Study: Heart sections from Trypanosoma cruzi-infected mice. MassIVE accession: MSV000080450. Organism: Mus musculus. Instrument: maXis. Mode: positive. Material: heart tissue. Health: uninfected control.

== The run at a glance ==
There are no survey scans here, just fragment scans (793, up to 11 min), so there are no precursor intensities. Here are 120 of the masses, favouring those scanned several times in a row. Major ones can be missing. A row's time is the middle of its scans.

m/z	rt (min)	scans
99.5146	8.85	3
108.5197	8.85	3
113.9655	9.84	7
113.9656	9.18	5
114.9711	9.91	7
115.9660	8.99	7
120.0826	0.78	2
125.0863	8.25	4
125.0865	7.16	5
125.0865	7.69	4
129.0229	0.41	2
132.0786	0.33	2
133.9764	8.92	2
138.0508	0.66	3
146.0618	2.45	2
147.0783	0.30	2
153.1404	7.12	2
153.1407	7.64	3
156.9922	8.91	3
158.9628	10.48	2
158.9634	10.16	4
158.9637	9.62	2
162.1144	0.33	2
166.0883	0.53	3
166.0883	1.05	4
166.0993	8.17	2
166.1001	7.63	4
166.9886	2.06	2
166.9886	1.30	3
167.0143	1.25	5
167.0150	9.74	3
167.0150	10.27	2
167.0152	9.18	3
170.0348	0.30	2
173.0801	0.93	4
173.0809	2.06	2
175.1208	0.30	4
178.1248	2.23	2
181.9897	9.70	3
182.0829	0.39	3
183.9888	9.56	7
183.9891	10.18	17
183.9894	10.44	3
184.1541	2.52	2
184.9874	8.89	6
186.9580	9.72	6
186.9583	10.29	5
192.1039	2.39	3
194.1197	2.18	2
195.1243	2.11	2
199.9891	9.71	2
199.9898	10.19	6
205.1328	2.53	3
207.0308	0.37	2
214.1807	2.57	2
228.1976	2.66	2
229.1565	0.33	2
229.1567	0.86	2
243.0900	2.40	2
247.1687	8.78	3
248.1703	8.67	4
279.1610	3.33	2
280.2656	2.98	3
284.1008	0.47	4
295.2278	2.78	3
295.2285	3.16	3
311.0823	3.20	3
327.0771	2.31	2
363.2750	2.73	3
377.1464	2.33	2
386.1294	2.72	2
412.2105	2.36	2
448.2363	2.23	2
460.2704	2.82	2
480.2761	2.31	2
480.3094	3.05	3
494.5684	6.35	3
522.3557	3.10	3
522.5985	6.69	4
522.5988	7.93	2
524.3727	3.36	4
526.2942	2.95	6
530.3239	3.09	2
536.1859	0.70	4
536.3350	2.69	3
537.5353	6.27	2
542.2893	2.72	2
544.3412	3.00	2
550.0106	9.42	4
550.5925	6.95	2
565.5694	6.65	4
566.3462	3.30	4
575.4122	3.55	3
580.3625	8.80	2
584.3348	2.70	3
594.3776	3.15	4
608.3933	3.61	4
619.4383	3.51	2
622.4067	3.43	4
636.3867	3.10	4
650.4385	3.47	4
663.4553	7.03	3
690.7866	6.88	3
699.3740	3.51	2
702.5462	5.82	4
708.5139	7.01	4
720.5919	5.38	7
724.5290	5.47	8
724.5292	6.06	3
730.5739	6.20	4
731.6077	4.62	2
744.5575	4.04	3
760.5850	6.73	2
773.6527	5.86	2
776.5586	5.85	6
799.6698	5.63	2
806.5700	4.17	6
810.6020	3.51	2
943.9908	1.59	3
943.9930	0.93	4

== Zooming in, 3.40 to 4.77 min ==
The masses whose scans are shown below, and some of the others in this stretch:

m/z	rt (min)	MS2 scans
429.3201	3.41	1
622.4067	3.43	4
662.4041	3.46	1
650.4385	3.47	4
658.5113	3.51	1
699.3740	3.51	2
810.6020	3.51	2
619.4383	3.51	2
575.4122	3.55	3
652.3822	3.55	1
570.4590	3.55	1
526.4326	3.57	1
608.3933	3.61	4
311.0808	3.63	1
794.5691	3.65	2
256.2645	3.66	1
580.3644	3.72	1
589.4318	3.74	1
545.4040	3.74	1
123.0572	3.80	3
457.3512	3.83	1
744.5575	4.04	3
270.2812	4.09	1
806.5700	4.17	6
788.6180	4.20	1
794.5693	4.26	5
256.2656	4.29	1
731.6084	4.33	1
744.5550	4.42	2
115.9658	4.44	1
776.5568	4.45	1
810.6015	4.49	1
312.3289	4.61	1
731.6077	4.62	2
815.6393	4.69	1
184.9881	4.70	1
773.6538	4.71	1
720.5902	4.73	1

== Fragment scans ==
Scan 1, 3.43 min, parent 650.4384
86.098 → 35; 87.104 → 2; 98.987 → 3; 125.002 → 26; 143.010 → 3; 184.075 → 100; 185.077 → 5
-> A weak lead: PC 25:1;O, C33H65NO9P, [M]+.
Peak formulas, by exact mass: 184.075 C12H10NO+

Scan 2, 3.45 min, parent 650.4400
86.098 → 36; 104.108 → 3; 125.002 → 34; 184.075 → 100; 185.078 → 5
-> Probably PC 25:1;O, C33H65NO9P, as [M]+.
Peak formulas, by exact mass: 184.075 C12H10NO+

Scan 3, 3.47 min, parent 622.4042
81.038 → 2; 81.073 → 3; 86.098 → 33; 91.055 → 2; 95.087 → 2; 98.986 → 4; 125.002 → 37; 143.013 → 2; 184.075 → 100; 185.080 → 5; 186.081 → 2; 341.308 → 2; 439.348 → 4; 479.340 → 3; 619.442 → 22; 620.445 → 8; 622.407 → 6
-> Ion C31H61NO9P+, likely [M]+ of C31H61NO9P; structure open. Likely class: Glycerophospholipids.
Peak formulas, by exact mass: 184.075 C12H10NO+; 622.407 C31H61NO9P+ precursor

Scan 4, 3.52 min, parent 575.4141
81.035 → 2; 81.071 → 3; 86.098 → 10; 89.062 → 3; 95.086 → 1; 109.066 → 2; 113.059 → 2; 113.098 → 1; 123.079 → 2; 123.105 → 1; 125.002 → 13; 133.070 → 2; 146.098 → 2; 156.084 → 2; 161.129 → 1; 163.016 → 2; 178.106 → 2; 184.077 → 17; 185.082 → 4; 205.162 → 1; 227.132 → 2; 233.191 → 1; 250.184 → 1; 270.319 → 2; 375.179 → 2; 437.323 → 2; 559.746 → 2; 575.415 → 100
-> Low-mass fragments fit 95.086 C7H11+, 81.071 C6H9+, 81.035 C5H5O+.

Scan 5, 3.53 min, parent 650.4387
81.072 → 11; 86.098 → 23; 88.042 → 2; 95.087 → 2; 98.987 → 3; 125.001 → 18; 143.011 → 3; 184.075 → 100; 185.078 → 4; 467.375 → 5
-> A weak lead: PC 25:1;O, C33H65NO9P, [M]+.
Peak formulas, by exact mass: 86.098 C5H12N+; 184.075 C12H10NO+; 467.375 C28H51O5+

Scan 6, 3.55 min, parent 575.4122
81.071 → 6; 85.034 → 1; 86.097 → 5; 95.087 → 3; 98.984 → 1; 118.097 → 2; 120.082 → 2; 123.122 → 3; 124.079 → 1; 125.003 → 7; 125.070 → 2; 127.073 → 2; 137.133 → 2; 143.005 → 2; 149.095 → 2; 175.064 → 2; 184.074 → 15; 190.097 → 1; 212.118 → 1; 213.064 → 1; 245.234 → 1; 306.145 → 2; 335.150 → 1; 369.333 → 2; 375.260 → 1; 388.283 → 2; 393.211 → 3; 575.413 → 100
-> Low-mass fragments fit 137.133 C10H17+, 120.082 C8H10N+, 118.097 C4H12N3O+, 86.097 C5H12N+, 81.071 C6H9+.

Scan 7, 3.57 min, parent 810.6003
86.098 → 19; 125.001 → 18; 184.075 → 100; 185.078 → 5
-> phosphatidylcholine; PC 38:4; C46H84NO8P; [M+H]+.
Peak formulas, by exact mass: 184.075 C12H10NO+

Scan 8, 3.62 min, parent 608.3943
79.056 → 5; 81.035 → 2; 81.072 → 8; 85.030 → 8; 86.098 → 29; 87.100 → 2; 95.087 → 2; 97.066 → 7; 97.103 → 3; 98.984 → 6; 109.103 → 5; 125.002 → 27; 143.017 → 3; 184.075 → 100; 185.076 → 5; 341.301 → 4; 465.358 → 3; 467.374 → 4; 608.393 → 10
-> Ion C30H59NO9P+, likely [M+H]+ of C30H58NO9P; structure open. A better scan would help confirm this.
Peak formulas, by exact mass: 97.066 C6H9O+; 98.984 H4O4P+; 608.393 C30H59NO9P+ precursor

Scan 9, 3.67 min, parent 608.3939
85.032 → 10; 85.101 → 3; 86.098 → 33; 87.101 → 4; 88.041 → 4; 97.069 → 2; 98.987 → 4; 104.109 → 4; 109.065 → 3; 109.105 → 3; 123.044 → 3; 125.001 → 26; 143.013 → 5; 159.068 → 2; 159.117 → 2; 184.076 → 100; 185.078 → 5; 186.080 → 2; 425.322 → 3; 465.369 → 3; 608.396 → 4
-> A weak lead: PC 22:1;O, C30H58NO9P, [M+H]+.
Peak formulas, by exact mass: 184.076 C12H10NO+; 608.396 C30H59NO9P+ precursor

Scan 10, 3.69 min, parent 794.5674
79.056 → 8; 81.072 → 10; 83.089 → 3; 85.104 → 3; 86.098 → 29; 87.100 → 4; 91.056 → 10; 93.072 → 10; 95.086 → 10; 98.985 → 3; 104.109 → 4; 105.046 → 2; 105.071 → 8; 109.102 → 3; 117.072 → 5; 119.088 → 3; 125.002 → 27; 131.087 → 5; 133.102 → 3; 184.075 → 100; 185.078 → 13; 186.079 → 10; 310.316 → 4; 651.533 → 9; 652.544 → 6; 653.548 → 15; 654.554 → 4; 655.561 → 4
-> Ion formula C45H81NO8P+; adduct and structure open.
Peak formulas, by exact mass: 95.086 C7H11+; 105.071 C8H9+; 131.087 C10H11+; 184.075 C12H10NO+; 652.544 C39H75NO4P+

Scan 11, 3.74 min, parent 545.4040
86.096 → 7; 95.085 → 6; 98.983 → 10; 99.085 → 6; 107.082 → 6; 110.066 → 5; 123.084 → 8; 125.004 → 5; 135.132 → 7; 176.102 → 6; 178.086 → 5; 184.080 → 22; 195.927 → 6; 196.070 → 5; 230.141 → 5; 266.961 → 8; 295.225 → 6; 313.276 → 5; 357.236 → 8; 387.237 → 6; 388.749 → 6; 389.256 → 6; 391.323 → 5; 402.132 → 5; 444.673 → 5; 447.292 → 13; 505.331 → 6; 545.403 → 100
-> Low-mass fragments fit 95.085 C7H11+, 86.096 C5H12N+. Possible markers: 86.096 (leucine or isoleucine immonium).

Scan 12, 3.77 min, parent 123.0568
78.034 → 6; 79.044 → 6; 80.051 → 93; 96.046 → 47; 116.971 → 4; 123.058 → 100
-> Neutral losses: HCN to 96.046, HNCO to 80.051. Low-mass fragments fit 78.034 C5H4N+.

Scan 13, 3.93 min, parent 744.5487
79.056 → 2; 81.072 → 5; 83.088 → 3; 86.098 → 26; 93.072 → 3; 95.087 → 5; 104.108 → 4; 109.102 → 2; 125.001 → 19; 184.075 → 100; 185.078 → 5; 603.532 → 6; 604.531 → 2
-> Ion formula C41H79NO8P+; adduct and structure open. Likely class: Glycerophospholipids.
Peak formulas, by exact mass: 603.532 C39H71O4+

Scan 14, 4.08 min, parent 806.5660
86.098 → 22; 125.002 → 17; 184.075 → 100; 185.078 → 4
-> [M+H]+ of PC 38:6, C46H80NO8P (rule-based lipid annotation).
Peak formulas, by exact mass: 184.075 C12H10NO+

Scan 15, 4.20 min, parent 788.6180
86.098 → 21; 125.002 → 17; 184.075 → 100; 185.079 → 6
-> PC 36:1, C44H86NO8P, [M+H]+; phosphatidylcholine by its class-specific fragments.
Peak formulas, by exact mass: 184.075 C12H10NO+

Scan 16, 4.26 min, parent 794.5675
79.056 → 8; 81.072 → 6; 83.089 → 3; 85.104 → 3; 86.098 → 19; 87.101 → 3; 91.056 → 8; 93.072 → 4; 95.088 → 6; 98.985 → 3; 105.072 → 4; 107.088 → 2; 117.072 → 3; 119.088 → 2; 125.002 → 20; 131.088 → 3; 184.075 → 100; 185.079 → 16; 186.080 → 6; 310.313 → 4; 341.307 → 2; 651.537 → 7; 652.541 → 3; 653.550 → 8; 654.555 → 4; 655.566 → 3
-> Ion formula C45H81NO8P+; adduct and structure open.
Peak formulas, by exact mass: 184.075 C12H10NO+; 653.550 C43H73O4+

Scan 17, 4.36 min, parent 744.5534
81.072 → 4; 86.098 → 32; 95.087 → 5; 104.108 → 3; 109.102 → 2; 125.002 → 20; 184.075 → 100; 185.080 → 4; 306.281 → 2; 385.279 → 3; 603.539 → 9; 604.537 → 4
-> Ion formula C41H79NO8P+; adduct and structure open.
Peak formulas, by exact mass: 95.087 C7H11+; 184.075 C12H10NO+; 603.539 C39H71O4+

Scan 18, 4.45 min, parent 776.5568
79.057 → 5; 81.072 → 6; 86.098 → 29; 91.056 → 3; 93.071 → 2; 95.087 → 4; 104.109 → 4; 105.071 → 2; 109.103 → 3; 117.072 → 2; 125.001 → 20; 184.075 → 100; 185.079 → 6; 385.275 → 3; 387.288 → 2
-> Best ion formula, uncertain: C45H79NO7P+. This ion alone may not settle the call.
Peak formulas, by exact mass: 184.075 C12H10NO+

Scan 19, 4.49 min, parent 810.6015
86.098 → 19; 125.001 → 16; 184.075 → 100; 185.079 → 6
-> phosphatidylcholine; PC 38:4; C46H84NO8P; [M+H]+. Only the total of carbons and double bonds is known.
Peak formulas, by exact mass: 184.075 C12H10NO+

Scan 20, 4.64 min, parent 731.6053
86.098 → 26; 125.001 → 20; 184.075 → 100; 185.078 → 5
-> [M+H]+ of SM 36:1;O2, C41H83N2O6P (rule-based lipid annotation). Only the total of carbons and double bonds is known.
Peak formulas, by exact mass: 184.075 C12H10NO+

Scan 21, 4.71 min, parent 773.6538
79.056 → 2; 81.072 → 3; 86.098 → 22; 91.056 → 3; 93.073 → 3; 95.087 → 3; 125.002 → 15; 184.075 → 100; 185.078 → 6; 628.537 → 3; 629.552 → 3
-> Fragments are those of a sphingomyelin. Mass fits SM 39:1;O2, C44H89N2O6P, as [M+H]+. Only the total of carbons and double bonds is known.
Peak formulas, by exact mass: 184.075 C12H10NO+

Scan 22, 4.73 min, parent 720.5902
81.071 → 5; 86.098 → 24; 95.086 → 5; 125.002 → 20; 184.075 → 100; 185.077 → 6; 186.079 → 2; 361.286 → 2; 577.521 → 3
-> ether phosphatidylcholine; PC O-32:0; C40H82NO7P; [M+H]+. Sum composition; the individual chains are not resolved.
Peak formulas, by exact mass: 81.071 C6H9+; 95.086 C7H11+

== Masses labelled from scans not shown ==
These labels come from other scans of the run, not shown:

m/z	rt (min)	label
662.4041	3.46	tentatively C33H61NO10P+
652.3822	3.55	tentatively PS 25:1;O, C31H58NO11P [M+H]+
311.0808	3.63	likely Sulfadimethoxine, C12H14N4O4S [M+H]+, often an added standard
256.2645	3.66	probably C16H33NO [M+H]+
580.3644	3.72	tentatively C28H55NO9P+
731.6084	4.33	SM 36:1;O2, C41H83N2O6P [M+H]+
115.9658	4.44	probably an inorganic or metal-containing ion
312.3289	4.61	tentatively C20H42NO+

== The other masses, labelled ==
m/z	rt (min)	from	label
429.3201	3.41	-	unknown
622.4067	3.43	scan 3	probably C31H61NO9P [M]+
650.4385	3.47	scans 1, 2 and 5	likely PC 25:1;O, C33H65NO9P [M]+
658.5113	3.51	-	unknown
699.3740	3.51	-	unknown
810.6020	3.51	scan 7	PC 38:4, C46H84NO8P [M+H]+
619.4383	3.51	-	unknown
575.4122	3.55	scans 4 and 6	unknown
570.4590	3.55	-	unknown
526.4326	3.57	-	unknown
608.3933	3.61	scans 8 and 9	tentatively PC 22:1;O, C30H58NO9P [M+H]+
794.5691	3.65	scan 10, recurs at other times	C45H81NO8P+ (perhaps background, or a peak's tail)
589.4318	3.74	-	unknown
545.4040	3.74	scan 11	unknown
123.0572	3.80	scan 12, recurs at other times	unknown (perhaps background, or a peak's tail)
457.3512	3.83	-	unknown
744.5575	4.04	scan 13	C41H79NO8P+
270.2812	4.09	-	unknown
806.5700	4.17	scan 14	PC 38:6, C46H80NO8P [M+H]+
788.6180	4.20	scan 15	PC 36:1, C44H86NO8P [M+H]+
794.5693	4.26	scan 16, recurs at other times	C45H81NO8P+ (perhaps background, or a peak's tail)
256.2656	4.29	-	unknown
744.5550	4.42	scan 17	C41H79NO8P+
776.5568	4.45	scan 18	tentatively C45H79NO7P+
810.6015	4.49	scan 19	PC 38:4, C46H84NO8P [M+H]+
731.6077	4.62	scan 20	SM 36:1;O2, C41H83N2O6P [M+H]+
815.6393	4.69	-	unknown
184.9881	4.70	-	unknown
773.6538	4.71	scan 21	SM 39:1;O2, C44H89N2O6P [M+H]+
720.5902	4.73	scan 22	PC O-32:0, C40H82NO7P [M+H]+